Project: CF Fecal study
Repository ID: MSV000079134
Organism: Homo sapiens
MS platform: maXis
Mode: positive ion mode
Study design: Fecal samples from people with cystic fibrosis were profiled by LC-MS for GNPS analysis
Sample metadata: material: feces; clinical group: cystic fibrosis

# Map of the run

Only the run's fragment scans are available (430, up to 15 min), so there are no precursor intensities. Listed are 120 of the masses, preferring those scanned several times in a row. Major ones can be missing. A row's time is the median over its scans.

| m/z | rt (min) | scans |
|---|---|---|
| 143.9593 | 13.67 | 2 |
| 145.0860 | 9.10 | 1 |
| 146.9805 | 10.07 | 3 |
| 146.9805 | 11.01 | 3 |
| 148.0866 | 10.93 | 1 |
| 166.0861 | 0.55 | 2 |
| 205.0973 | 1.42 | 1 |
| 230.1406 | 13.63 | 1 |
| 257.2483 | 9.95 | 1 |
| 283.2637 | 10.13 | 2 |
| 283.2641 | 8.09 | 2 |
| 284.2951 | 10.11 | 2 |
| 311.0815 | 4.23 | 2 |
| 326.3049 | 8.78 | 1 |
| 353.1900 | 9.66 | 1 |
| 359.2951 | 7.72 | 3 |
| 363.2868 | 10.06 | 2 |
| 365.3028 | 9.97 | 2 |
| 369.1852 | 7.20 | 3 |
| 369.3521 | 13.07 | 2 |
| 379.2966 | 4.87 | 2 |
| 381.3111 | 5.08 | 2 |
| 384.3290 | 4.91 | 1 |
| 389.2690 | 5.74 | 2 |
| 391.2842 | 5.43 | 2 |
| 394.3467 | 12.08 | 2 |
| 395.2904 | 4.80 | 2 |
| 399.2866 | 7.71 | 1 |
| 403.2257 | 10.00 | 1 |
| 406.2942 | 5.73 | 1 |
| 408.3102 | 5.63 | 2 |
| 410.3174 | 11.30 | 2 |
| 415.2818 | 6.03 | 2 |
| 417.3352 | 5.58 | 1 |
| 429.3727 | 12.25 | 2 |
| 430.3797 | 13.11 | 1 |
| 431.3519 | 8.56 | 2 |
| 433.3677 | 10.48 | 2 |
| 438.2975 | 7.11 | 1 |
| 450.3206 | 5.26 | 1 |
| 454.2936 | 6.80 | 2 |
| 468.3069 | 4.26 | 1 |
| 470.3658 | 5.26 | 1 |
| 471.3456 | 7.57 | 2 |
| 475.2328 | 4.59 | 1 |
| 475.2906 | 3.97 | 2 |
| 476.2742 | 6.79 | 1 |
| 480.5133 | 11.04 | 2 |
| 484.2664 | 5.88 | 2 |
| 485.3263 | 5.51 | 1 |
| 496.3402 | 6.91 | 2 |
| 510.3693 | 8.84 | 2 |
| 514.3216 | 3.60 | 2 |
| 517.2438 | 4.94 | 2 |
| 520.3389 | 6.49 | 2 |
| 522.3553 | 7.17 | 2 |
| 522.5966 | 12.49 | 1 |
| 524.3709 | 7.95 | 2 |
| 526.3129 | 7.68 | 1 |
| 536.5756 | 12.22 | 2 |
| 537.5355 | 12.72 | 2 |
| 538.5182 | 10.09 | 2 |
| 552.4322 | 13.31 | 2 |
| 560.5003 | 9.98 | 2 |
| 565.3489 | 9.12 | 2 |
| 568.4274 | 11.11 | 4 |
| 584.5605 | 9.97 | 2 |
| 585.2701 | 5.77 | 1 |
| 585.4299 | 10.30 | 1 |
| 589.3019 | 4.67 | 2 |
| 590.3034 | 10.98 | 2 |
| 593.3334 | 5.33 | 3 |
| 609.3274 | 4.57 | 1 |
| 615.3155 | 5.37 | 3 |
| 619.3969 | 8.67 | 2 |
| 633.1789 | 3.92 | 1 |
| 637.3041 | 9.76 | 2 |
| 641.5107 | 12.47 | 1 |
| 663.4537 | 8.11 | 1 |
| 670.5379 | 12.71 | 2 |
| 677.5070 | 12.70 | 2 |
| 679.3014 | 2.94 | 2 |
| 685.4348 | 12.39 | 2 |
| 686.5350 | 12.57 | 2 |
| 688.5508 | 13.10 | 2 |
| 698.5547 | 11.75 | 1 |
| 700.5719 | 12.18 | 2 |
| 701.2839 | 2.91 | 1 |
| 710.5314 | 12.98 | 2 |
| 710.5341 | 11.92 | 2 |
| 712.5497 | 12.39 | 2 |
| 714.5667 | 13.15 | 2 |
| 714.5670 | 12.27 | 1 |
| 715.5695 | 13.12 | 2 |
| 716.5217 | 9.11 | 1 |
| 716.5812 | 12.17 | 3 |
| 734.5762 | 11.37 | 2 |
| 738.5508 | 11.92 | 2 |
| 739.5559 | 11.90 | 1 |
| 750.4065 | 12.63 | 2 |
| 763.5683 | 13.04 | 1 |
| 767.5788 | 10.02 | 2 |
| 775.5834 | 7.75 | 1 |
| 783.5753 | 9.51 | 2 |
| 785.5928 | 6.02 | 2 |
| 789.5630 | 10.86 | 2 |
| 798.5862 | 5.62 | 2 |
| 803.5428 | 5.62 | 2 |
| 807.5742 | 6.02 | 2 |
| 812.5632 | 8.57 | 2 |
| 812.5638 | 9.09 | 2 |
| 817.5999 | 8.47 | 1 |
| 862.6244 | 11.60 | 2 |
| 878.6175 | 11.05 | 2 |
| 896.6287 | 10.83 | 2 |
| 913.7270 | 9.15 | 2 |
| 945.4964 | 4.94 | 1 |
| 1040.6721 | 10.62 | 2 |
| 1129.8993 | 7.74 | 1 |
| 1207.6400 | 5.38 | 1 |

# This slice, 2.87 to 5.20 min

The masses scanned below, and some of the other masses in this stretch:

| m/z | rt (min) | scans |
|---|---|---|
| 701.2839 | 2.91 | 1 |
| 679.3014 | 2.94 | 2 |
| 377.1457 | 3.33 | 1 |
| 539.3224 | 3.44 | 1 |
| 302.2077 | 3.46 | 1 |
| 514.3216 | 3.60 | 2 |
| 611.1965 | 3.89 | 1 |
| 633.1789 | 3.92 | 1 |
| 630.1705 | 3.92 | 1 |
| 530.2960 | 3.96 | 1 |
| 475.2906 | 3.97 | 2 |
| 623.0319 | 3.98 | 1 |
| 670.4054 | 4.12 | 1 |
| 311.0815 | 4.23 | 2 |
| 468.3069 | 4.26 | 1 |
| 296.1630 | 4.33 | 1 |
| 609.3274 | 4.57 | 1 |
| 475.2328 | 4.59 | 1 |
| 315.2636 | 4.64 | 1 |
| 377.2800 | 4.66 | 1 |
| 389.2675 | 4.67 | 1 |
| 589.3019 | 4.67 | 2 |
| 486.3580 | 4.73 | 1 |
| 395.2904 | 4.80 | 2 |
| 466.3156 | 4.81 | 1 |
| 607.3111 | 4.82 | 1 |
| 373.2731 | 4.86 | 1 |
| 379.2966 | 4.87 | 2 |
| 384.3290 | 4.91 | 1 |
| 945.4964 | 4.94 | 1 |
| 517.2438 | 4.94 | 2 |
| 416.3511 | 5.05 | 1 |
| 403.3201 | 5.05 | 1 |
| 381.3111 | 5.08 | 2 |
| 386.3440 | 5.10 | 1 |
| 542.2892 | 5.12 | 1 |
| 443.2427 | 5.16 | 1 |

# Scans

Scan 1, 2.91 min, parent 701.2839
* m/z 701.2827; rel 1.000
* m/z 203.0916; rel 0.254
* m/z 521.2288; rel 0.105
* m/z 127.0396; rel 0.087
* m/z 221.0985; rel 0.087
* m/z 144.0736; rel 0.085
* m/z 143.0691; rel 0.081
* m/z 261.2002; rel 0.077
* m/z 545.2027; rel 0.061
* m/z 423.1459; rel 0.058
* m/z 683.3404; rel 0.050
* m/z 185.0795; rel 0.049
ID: Low-mass fragments fit 127.0396 C6H7O3+. Formula candidates: C39H41F3N4O3P+, score 0.42.

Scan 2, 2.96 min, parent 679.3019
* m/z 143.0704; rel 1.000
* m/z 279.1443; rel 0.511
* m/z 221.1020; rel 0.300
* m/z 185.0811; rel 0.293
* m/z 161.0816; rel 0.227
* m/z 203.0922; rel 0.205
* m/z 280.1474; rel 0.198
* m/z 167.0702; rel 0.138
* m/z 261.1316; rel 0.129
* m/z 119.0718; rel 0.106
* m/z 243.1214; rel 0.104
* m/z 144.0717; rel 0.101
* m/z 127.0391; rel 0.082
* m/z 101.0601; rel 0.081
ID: Low-mass fragments fit 143.0704 C7H11O3+, 127.0391 C6H7O3+, 101.0601 C5H9O2+.

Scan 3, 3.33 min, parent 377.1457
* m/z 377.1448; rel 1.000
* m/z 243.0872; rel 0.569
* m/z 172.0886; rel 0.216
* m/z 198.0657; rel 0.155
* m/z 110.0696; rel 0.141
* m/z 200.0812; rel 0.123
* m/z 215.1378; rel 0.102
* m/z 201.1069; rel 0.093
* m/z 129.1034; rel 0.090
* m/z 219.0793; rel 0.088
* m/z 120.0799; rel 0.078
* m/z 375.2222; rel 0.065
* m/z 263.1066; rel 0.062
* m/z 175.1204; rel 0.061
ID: [M+H]+ of C17H20N4O6: Riboflavin, Cc1cc2nc3c(=O)[nH]c(=O)nc-3n(CC(O)C(O)C(O)CO)c2cc1C, or an isomer much like it. Likely class: Pteridines and derivatives.
Annotated peaks:
  377.1448: C17H21N4O6+ (precursor)
  263.1066: C16H13N3O+•
  200.0812: C11H10N3O+ (C6H11NO5 lost)
  198.0657: C11H8N3O+ (C6H13NO5 lost)
  172.0886: C12H12O+•
  120.0799: C8H10N+
Structure candidates for C17H20N4O6 [M+H]+, most likely first:
  Riboflavin, Cc1cc2nc3c(=O)[nH]c(=O)nc-3n(CC(O)C(O)C(O)CO)c2cc1C 34%
  Cc1ccc2c(nc3c(=O)[nH]c(=O)nc-3n2CC(O)C(O)C(O)CO)c1C 4%
  not listed 62%

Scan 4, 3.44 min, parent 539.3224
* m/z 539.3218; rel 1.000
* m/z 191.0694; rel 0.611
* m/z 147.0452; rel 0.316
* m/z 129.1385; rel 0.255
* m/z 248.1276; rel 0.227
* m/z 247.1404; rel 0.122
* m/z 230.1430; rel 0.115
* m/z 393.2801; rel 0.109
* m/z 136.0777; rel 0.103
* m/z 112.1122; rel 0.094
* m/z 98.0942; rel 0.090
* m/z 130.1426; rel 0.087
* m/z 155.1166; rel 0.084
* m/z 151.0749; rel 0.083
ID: Ion C30H43N4O5+, likely [M+H]+ of C30H42N4O5; structure open.
Annotated peaks:
  539.3218: C30H43N4O5+ (precursor)
  393.2801: C27H37O2+ (C3H6N4O3 lost)
  248.1276: C14H18NO3+
  247.1404: C9H19N4O4+
  191.0694: C11H11O3+
  151.0749: C9H11O2+
  129.1385: C7H17N2+
  112.1122: C7H14N+
Structure candidates for C30H42N4O5 [M+H]+, most likely first:
  COc1ccc(C=CC(=O)N2CCCCNCCCNC(c3ccc(O)cc3)CC(=O)NCCC2)cc1OC (in silico) 13%
  not listed 87%

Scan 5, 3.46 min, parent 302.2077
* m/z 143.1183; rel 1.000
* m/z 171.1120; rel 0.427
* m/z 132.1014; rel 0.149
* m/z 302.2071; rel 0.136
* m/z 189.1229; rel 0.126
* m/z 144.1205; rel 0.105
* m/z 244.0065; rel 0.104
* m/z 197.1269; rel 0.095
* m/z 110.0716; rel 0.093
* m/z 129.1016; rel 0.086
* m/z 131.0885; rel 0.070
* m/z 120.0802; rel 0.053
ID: Ion C14H28N3O4+, likely [M+H]+ of C14H27N3O4; structure open.
Annotated peaks:
  302.2071: C14H28N3O4+ (precursor)
  189.1229: C8H17N2O3+ (C6H11NO lost)
  171.1120: C8H15N2O2+ (C6H13NO2 lost)
  143.1183: C7H15N2O+ (C7H13NO3 lost)
  132.1014: C6H14NO2+ (C8H14N2O2 lost)
  129.1016: C6H13N2O+ (C8H15NO3 lost)
  120.0802: C8H10N+
  110.0716: C5H8N3+ (C9H20O4 lost)
Structure candidates for C14H27N3O4 [M+H]+, most likely first:
  Gly-Leu-Leu, CC(C)CC(NC(=O)C(CC(C)C)NC(=O)CN)C(=O)O 7%
  Gly-Leu-Ile, CCC(C)C(NC(=O)C(CC(C)C)NC(=O)CN)C(=O)O 6%
  CC(C)CC(N)C(=O)NCC(=O)NC(CC(C)C)C(=O)O 5%
  not listed 82%

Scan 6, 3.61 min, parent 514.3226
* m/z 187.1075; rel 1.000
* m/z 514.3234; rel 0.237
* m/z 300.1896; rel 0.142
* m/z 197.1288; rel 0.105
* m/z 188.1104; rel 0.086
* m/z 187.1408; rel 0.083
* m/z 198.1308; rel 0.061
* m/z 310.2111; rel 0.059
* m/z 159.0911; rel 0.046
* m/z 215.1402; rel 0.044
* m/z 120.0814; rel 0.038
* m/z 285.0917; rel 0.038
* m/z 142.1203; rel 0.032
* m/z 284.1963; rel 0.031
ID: Ion C24H44N5O7+, likely [M+H]+ of C24H43N5O7; structure open.
Annotated peaks:
  514.3234: C24H44N5O7+ (precursor)
  310.2111: C16H28N3O3+
  215.1402: C10H19N2O3+
  197.1288: C10H17N2O2+
  187.1075: C8H15N2O3+
  159.0911: C10H11N2+

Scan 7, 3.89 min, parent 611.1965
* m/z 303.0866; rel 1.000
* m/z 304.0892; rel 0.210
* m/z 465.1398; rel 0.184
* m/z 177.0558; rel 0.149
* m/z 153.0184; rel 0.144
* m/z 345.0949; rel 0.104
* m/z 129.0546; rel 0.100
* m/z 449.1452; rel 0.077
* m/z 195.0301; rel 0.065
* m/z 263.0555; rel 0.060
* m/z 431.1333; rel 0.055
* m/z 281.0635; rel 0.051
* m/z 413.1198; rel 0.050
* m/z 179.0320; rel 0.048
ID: Putatively Hesperidin (C28H34O15, [M+H]+): COc1ccc(C2CC(=O)c3c(O)cc(OC4OC(COC5OC(C)C(O)C(O)C5O)C(O)C(O)C4O)cc3O2)cc1O Ambiguous: 7-[(2-O-alpha-L-Rhamnopyranosyl-beta-D-glucopyranosyl)oxy]-4',5-dihydroxy-3'-methoxyflavanone (COc1cc(C2CC(=O)c3c(O)cc(OC4OC(CO)C(O)C(O)C4OC4OC(C)C(O)C(O)C4O)cc3O2)ccc1O) fits too. Class: Phenylpropanoids and polyketides > Flavonoids.
Annotated peaks:
  465.1398: C22H25O11+ (C6H10O4 lost)
  449.1452: C22H25O10+ (C6H10O5 lost)
  431.1333: C22H23O9+ (C6H12O6 lost)
  345.0949: C18H17O7+
  303.0866: C16H15O6+
  263.0555: C13H11O6+
  153.0184: C7H5O4+
  129.0546: C6H9O3+

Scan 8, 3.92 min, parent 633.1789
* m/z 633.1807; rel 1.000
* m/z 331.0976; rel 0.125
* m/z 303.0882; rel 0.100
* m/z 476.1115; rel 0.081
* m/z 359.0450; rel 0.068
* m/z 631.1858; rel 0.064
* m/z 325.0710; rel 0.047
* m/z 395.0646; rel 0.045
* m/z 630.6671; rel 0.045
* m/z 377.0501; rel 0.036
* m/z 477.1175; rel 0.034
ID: Comes out with scan 7, and together they fit one molecule, C28H34O15, as [M+H]+ there and [M+Na]+ here. That would make the ion C28H34NaO15+.
Annotated peaks:
  633.1807: C28H34NaO15+ (precursor)
  377.0501: C17H13O10+
  331.0976: C21H15O4+
  325.0710: C18H13O6+

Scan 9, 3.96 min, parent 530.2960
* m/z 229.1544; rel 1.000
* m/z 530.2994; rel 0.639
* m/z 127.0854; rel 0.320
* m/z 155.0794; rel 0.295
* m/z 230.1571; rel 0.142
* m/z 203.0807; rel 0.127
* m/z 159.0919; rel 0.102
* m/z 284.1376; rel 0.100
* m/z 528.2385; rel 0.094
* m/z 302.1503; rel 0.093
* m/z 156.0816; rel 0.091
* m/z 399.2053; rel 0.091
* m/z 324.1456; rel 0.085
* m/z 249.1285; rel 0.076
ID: Ion C27H40N5O6+, likely [M+H]+ of C27H39N5O6; structure open. Likely class: Polypeptides.
Annotated peaks:
  530.2994: C27H40N5O6+ (precursor)
  302.1503: C16H20N3O3+
  249.1285: C18H17O+
  229.1544: C11H21N2O3+
  203.0807: C11H11N2O2+
  159.0919: C10H11N2+
  155.0794: C5H9N5O+•
Structure candidates for C27H39N5O6 [M+H]+, most likely first:
  CCC(C)C(NC(=O)C1CCCN1C(=O)C(Cc1ccccc1)NC(=O)C1CCCN1C(=O)CN)C(=O)O 45%
  CC(C)CC(NC(=O)C1CCCN1C(=O)C(Cc1ccccc1)NC(=O)C1CCCN1C(=O)CN)C(=O)O 14%
  not listed 41%

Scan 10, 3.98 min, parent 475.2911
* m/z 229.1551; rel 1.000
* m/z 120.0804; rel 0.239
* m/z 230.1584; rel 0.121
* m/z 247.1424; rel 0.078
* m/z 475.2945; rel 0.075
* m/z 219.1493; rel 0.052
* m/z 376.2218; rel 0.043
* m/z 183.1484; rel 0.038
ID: Ion C25H39N4O5+, likely [M+H]+ of C25H38N4O5; structure open.
Annotated peaks:
  475.2945: C25H39N4O5+ (precursor)
  376.2218: C20H30N3O4+ (C5H9NO lost)
  229.1551: C11H21N2O3+
  219.1493: C13H19N2O+
  120.0804: C8H10N+
Structure candidates for C25H38N4O5 [M+H]+, most likely first:
  CCC(C)C(NC(=O)C1CCCN1C(=O)C(Cc1ccccc1)NC(=O)C(N)C(C)C)C(=O)O (in silico) 12%
  CC(C)CC(NC(=O)C1CCCN1C(=O)C(Cc1ccccc1)NC(=O)C(N)C(C)C)C(=O)O (in silico) 5%
  not listed 83%

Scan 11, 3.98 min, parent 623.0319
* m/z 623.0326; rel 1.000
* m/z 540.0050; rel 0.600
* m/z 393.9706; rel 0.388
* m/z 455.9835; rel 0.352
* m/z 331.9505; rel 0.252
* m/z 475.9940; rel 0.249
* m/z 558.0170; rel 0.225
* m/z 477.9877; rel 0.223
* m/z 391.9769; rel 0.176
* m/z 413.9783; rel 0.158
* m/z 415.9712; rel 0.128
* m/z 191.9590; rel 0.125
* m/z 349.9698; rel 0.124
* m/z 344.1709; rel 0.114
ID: Unassigned.

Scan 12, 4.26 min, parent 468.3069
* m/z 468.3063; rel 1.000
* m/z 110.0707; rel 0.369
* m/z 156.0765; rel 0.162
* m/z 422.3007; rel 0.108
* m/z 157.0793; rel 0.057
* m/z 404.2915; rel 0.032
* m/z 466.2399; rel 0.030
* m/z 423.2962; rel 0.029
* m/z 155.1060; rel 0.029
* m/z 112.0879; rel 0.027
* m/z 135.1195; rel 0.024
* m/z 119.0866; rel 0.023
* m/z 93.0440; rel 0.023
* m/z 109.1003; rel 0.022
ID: The ion is C24H42N3O6+.
Annotated peaks:
  468.3063: C24H42N3O6+ (precursor)
  422.3007: C23H40N3O4+ (CH2O2 lost)
  404.2915: C23H38N3O3+ (CH2O2 + H2O lost)
  156.0765: C6H10N3O2+
  155.1060: C9H15O2+
  110.0707: C5H8N3+
  109.1003: C8H13+
  93.0440: C5H5N2+
Structure candidates for C24H41N3O6 [M+H]+, most likely first:
  O=C(O)CCCCCCCCCCCCCCCC(O)C(=O)NC(Cc1cnc[nH]1)C(=O)O (in silico) 10%
  CCCCCCCCC1OOC(CCCCCCCC(=O)NC(Cc2cnc[nH]2)C(=O)O)O1 (in silico) 5%
  not listed 85%

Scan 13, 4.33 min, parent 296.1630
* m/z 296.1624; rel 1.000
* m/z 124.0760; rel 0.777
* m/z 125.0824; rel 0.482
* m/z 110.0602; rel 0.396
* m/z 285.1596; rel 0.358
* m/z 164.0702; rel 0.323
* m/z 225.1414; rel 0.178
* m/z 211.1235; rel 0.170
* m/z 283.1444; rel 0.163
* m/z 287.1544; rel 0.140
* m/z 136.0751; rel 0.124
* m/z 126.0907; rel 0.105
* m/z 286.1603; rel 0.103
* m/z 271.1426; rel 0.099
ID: Low-mass fragments fit 124.0760 C7H10NO+, 110.0602 C6H8NO+.

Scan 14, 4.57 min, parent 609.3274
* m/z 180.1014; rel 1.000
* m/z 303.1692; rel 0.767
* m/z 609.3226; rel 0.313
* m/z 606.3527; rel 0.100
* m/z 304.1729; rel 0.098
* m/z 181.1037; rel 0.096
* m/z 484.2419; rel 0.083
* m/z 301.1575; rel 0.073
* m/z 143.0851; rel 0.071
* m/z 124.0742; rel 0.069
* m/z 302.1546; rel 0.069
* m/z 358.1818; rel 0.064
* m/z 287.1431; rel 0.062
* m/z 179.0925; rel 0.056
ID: Ion C33H45N4O7+, likely [M+H]+ of C33H44N4O7; structure open. Likely class: Tetrapyrroles and derivatives.
Annotated peaks:
  609.3226: C33H45N4O7+ (precursor)
  484.2419: C26H34N3O6+ (C7H11NO lost)
  358.1818: C24H24NO2+
  303.1692: C17H23N2O3+
  302.1546: C21H20NO+
  287.1431: C21H19O+
  180.1014: C10H14NO2+
  179.0925: C8H11N4O+
  143.0851: C11H11+

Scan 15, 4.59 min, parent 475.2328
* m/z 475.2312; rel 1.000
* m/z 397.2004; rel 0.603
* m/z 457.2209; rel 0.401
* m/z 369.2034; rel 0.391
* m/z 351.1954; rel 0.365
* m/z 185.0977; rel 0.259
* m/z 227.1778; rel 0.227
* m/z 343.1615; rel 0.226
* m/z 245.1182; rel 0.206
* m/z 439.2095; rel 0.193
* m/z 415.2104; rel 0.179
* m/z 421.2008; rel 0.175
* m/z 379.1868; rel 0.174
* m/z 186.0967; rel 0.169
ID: The ion is C26H35O8+.
Annotated peaks:
  475.2312: C26H35O8+ (precursor)
  457.2209: C26H33O7+ (H2O lost)
  439.2095: C26H31O6+ (2 H2O lost)
  421.2008: C26H29O5+ (3 H2O lost)
  415.2104: C24H31O6+ (C2H4O2 lost)
  397.2004: C24H29O5+ (C2H6O3 lost)
  351.1954: C23H27O3+ (C3H8O5 lost)
  245.1182: C15H17O3+

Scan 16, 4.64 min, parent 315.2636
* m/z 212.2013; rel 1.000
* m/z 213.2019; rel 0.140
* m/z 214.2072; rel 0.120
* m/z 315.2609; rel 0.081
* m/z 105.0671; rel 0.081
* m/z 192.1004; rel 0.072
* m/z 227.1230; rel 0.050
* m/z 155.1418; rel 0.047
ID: The ion is C17H35N2O3+. This scan alone may not settle the call.
Annotated peaks:
  315.2609: C17H35N2O3+ (precursor)
  212.2013: C13H26NO+ (C4H9NO2 lost)
Structure candidates for C17H34N2O3 [M+H]+, most likely first:
  2-[3-(decanoylamino)propyl-dimethylazaniumyl]acetate, CCCCCCCCCC(=O)NCCC[N+](C)(C)CC(=O)[O-] 48%
  not listed 52%

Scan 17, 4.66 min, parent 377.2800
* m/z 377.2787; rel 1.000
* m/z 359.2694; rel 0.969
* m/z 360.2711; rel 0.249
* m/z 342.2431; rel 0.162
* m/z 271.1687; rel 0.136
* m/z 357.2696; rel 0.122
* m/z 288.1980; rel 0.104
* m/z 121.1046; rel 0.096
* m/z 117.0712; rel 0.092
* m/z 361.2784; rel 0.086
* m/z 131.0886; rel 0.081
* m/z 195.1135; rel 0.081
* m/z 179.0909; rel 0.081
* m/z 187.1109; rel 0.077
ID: Ion C22H37N2O3+, likely [M+H]+ of C22H36N2O3; structure open.
Annotated peaks:
  377.2787: C22H37N2O3+ (precursor)
  359.2694: C22H35N2O2+ (H2O lost)
  342.2431: C22H32NO2+ (H2O + NH3 lost)
  195.1135: C10H15N2O2+ (C12H22O lost)
  187.1109: C13H15O+ (C9H22N2O2 lost)

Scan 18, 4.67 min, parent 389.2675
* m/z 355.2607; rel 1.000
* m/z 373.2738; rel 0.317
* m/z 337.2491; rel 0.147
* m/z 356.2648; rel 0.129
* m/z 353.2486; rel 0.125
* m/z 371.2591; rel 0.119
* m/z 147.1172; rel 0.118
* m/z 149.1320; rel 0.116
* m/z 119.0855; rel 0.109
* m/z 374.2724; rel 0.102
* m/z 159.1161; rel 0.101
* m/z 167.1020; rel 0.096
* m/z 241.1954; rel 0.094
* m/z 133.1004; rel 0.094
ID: Best ion formula, uncertain: C24H37O4+.

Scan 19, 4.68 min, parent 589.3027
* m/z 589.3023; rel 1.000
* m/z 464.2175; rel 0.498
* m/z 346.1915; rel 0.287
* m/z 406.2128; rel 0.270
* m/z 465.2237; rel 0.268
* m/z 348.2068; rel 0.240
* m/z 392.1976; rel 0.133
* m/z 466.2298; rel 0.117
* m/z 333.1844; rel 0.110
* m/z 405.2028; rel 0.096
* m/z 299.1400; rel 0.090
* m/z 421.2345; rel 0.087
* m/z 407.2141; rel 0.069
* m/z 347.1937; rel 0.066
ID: Ion C33H41N4O6+, likely [M+H]+ of C33H40N4O6; structure open. Likely class: Tetrapyrroles and derivatives.
Annotated peaks:
  589.3023: C33H41N4O6+ (precursor)
  465.2237: C26H31N3O5+•
  464.2175: C26H30N3O5+ (C7H11NO lost)
  421.2345: C22H33N2O6+ (C11H8N2 lost)
  406.2128: C24H28N3O3+ (C9H13NO3 lost)
  405.2028: C21H29N2O6+ (C12H12N2 lost)
  392.1976: C23H26N3O3+ (C10H15NO3 lost)
  348.2068: C22H26N3O+
  346.1915: C22H24N3O+
  333.1844: C23H25O2+
  299.1400: C17H19N2O3+
Structure candidates for C33H40N4O6 [M+H]+, most likely first:
  CC=C1C(=CC2=NC(=Cc3[nH]c(CC4NC(=O)C(CC)=C4C)c(C)c3CCC(=O)O)C(CCC(=O)O)=C2C)NC(=O)C1C (in silico) 13%
  not listed 87%

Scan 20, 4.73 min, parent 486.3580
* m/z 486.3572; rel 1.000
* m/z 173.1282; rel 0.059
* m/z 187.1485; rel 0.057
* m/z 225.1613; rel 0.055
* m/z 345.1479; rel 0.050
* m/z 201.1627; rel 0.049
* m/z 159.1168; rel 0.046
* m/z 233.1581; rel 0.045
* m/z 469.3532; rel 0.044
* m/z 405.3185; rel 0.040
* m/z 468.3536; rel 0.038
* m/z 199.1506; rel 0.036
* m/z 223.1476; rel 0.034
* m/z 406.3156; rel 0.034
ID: Best ion formula, uncertain: C30H48NO4+.

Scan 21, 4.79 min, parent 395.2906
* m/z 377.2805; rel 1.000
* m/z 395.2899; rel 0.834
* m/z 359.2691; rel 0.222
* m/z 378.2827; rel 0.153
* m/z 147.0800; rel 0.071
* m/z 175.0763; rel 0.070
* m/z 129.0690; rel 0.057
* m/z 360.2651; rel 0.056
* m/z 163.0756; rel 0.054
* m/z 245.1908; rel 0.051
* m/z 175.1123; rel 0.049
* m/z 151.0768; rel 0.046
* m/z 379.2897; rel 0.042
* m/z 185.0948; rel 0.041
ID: Best ion formula, uncertain: C22H39N2O4+. Another ion of the same compound would help confirm this.
Annotated peaks:
  395.2899: C22H39N2O4+ (precursor)
  377.2805: C22H37N2O3+ (H2O lost)
  359.2691: C22H35N2O2+ (2 H2O lost)
  245.1908: C17H25O+ (C5H14N2O3 lost)
  175.1123: C12H15O+
  175.0763: C11H11O2+
  163.0756: C10H11O2+
  147.0800: C10H11O+
  129.0690: C10H9+

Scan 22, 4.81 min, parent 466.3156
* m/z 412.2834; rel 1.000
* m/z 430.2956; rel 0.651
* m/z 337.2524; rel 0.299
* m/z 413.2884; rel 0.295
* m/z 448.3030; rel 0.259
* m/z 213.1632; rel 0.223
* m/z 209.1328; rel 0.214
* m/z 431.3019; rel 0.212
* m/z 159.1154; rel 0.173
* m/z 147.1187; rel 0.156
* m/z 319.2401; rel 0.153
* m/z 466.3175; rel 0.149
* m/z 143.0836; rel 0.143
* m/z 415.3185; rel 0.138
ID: Likely glycocholic acid, CC(CCC(=O)NCC(=O)O)C1CCC2C3C(O)CC4CC(O)CCC4(C)C3CC(O)C12C (C26H43NO6, [M+H]+). Likely class: Steroids and steroid derivatives.
Annotated peaks:
  466.3175: C26H44NO6+ (precursor)
  430.2956: C26H40NO4+ (2 H2O lost)
  412.2834: C26H38NO3+ (3 H2O lost)
  337.2524: C24H33O+
  213.1632: C16H21+
  209.1328: C16H17+
Structure candidates for C26H43NO6 [M+H]+, most likely first:
  glycocholic acid, CC(CCC(=O)NCC(=O)O)C1CCC2C3C(O)CC4CC(O)CCC4(C)C3CC(O)C12C 88%
  not listed 12%

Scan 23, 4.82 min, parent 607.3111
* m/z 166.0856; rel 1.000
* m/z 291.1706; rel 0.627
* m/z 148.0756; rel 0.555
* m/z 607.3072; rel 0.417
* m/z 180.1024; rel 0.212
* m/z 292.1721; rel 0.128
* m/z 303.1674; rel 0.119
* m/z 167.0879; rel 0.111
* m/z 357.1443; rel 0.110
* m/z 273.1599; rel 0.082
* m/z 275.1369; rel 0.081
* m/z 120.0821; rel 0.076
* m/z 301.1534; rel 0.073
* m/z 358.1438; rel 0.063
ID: Ion C33H43N4O7+, likely [M+H]+ of C33H42N4O7; structure open. Likely class: Tetrapyrroles and derivatives.
Annotated peaks:
  607.3072: C33H43N4O7+ (precursor)
  358.1438: C23H20NO3+
  357.1443: C19H21N2O5+
  301.1534: C17H21N2O3+
  291.1706: C16H23N2O3+
  273.1599: C16H21N2O2+
  180.1024: C10H14NO2+
  166.0856: C9H12NO2+
  148.0756: C9H10NO+

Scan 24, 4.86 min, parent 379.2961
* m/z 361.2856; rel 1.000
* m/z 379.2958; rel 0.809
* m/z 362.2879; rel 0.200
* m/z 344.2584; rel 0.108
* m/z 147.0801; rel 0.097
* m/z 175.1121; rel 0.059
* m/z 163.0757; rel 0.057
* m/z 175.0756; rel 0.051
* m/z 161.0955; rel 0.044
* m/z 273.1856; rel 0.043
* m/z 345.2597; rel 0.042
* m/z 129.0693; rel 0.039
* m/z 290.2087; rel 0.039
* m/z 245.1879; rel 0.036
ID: Ion C22H39N2O3+, likely [M+H]+ of C22H38N2O3; structure open.
Annotated peaks:
  379.2958: C22H39N2O3+ (precursor)
  361.2856: C22H37N2O2+ (H2O lost)
  344.2584: C22H34NO2+ (H2O + NH3 lost)
  175.1121: C12H15O+
  175.0756: C11H11O2+
  163.0757: C10H11O2+
  161.0955: C11H13O+
  147.0801: C10H11O+

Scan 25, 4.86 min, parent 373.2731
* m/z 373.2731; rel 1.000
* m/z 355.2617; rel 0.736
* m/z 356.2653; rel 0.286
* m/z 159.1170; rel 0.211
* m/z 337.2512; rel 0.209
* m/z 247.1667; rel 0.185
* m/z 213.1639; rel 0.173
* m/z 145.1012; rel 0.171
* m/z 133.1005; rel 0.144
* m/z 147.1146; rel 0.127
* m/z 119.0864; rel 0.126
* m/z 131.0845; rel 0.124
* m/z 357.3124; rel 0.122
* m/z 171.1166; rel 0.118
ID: The ion is C24H37O3+. Likely class: Steroids and steroid derivatives.
Annotated peaks:
  373.2731: C24H37O3+ (precursor)
  355.2617: C24H35O2+ (H2O lost)
  337.2512: C24H33O+ (2 H2O lost)
  213.1639: C16H21+ (C8H16O3 lost)
  171.1166: C13H15+
  159.1170: C12H15+
  145.1012: C11H13+
  133.1005: C10H13+
  119.0864: C9H11+
Structure candidates for C24H40O5 [M+H-2H2O]+, most likely first:
  1,3,12-Trihydroxycholan-24-oic acid, CC(CCC(=O)O)C1CCC2C3CCC4CC(O)CC(O)C4(C)C3CC(O)C12C 10%
  not listed 90%

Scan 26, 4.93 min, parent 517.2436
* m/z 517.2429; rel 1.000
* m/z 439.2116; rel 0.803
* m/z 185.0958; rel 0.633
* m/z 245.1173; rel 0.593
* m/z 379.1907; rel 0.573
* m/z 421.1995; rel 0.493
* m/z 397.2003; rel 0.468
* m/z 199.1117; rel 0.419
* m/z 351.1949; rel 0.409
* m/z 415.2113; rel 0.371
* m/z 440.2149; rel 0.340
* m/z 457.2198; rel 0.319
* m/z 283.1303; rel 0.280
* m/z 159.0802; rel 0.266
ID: Ion C28H37O9+, likely [M+H]+ of C28H36O9; structure open.
Annotated peaks:
  517.2429: C28H37O9+ (precursor)
  457.2198: C26H33O7+ (C2H4O2 lost)
  439.2116: C26H31O6+ (C2H6O3 lost)
  421.1995: C26H29O5+
  415.2113: C24H31O6+ (C4H6O3 lost)
  397.2003: C24H29O5+ (C4H8O4 lost)
  379.1907: C24H27O4+ (C4H10O5 lost)
  351.1949: C23H27O3+ (C5H10O6 lost)
  245.1173: C15H17O3+
  199.1117: C14H15O+
  185.0958: C13H13O+
  159.0802: C11H11O+

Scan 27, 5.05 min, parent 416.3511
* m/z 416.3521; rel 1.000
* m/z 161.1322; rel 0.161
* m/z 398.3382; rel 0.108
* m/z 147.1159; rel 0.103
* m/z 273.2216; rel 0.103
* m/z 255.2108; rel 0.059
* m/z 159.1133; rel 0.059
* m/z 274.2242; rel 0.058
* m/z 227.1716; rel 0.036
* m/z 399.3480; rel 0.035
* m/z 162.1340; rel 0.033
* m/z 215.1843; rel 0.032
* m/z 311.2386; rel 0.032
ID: Likely Tomatidine, CC1CCC2(NC1)OC1CC3C4CCC5CC(O)CCC5(C)C4CCC3(C)C1C2C or a close isomer (C27H45NO2, [M+H]+). Likely class: Steroids and steroid derivatives. This scan alone may not settle the call.
Annotated peaks:
  416.3521: C27H46NO2+ (precursor)
  399.3480: C27H45NO+•
  273.2216: C19H29O+ (C8H17NO lost)
  255.2108: C19H27+ (C8H19NO2 lost)
  161.1322: C12H17+
  147.1159: C11H15+
Structure candidates for C27H45NO2 [M+H]+, most likely first:
  Tomatidine, CC1CCC2(NC1)OC1CC3C4CCC5CC(O)CCC5(C)C4CCC3(C)C1C2C 45%
  CC1=C(CCC(C)CN)OC2CC3C4CCC5CC(O)CCC5(C)C4CCC3(C)C12 12%
  COC1CCC2C(CCC3C2CCC2(C)C3CC3OC4(CCC(C)CN4)C(C)C32)C1 6%
  not listed 37%

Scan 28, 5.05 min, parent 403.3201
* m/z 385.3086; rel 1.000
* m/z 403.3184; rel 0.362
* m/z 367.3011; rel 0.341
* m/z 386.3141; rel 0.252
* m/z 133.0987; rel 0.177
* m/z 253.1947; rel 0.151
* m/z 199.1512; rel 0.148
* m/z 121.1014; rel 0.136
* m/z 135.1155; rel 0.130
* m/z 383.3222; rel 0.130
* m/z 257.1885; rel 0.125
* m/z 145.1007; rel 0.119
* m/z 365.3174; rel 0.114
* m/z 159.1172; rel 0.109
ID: The ion is C26H43O3+. This scan alone may not settle the call.
Annotated peaks:
  403.3184: C26H43O3+ (precursor)
  385.3086: C26H41O2+ (H2O lost)
  367.3011: C26H39O+ (2 H2O lost)
  257.1885: C18H25O+ (C8H18O2 lost)
  159.1172: C12H15+
  145.1007: C11H13+
  121.1014: C9H13+
Structure candidates for C26H46O5 [M+H-2H2O]+, most likely first:
  CC(CCC(O)CCO)C1CCC2C3C(O)CC4CC(O)CCC4(C)C3CC(O)C12C 14%
  not listed 86%

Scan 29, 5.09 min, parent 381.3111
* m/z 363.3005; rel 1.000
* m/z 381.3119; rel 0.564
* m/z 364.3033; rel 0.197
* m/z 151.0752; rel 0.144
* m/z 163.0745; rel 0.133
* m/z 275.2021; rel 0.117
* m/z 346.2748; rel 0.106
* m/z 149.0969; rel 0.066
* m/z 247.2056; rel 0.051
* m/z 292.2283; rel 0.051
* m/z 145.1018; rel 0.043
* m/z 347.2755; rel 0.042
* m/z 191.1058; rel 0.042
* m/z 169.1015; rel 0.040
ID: Best ion formula, uncertain: C22H41N2O3+.
Annotated peaks:
  381.3119: C22H41N2O3+ (precursor)
  363.3005: C22H39N2O2+ (H2O lost)
  346.2748: C22H36NO2+ (H2O + NH3 lost)
  292.2283: C18H30NO2+ (C4H11NO lost)
  247.2056: C17H27O+ (C5H14N2O2 lost)
  191.1058: C12H15O2+
  169.1015: C13H13+
  163.0745: C10H11O2+
  151.0752: C9H11O2+
  149.0969: C10H13O+
  145.1018: C11H13+

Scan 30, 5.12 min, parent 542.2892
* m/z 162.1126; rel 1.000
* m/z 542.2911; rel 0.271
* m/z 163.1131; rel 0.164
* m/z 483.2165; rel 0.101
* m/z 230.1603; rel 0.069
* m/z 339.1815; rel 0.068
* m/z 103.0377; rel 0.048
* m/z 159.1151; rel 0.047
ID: Neutral losses: C3H9N to 483.2165. Low-mass fragments fit 162.1126 C7H16NO3+.

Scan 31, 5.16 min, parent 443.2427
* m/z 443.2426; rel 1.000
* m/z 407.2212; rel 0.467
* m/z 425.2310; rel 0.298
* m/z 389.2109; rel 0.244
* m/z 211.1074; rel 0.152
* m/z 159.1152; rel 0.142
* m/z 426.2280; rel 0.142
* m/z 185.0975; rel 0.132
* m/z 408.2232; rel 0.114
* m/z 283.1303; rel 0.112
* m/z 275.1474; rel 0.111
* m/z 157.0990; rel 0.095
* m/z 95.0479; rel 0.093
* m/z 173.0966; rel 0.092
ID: The ion is C26H35O6+.

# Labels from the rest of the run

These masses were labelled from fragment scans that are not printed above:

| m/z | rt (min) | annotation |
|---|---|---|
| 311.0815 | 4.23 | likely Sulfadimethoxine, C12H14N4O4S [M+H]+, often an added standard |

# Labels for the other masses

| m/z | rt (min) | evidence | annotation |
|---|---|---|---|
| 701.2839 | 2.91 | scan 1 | unlabelled |
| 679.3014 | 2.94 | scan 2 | unlabelled |
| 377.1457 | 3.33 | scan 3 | Riboflavin or an isomer, C17H20N4O6 [M+H]+ |
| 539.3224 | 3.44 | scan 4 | probably C30H42N4O5 [M+H]+ |
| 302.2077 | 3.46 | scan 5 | probably C14H27N3O4 [M+H]+ |
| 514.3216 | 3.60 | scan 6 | probably C24H43N5O7 [M+H]+ |
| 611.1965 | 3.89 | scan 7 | putatively Hesperidin or an isomer, C28H34O15 [M+H]+ |
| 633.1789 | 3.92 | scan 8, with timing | probably [M+Na]+ of the molecule that gives 611.1965 (putatively Hesperidin or an isomer) |
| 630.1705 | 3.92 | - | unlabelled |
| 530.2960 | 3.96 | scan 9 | probably C27H39N5O6 [M+H]+ |
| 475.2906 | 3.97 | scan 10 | probably C25H38N4O5 [M+H]+ |
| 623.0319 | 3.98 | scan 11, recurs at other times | unlabelled (perhaps background, or a peak's tail) |
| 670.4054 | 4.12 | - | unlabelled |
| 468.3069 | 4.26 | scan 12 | C24H42N3O6+ |
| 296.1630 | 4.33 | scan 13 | unlabelled |
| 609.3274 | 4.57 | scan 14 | probably C33H44N4O7 [M+H]+ |
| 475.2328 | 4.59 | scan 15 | C26H35O8+ |
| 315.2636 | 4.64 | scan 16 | probably C17H35N2O3+ |
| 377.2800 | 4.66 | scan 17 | probably C22H36N2O3 [M+H]+ |
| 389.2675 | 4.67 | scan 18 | tentatively C24H37O4+ |
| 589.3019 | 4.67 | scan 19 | probably C33H40N4O6 [M+H]+ |
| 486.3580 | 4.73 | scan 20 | tentatively C30H48NO4+ |
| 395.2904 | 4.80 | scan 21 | tentatively C22H39N2O4+ |
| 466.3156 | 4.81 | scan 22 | likely glycocholic acid, C26H43NO6 [M+H]+ |
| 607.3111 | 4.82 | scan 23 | probably C33H42N4O7 [M+H]+ |
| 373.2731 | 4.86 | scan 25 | C24H37O3+ |
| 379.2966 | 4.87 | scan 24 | probably C22H38N2O3 [M+H]+ |
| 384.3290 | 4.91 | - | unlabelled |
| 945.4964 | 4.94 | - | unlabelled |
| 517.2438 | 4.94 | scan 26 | probably C28H36O9 [M+H]+ |
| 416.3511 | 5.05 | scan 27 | likely Tomatidine or an isomer, C27H45NO2 [M+H]+ |
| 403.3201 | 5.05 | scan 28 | probably C26H43O3+ |
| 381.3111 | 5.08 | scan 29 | tentatively C22H41N2O3+ |
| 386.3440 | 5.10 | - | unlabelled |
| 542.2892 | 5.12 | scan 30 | unlabelled |
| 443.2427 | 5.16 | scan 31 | probably C26H35O6+ |

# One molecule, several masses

- At 3.89 min, 2 masses probably come from one molecule, putatively Hesperidin or an isomer (C28H34O15): 611.1965 [M+H]+ and 633.1789 [M+Na]+.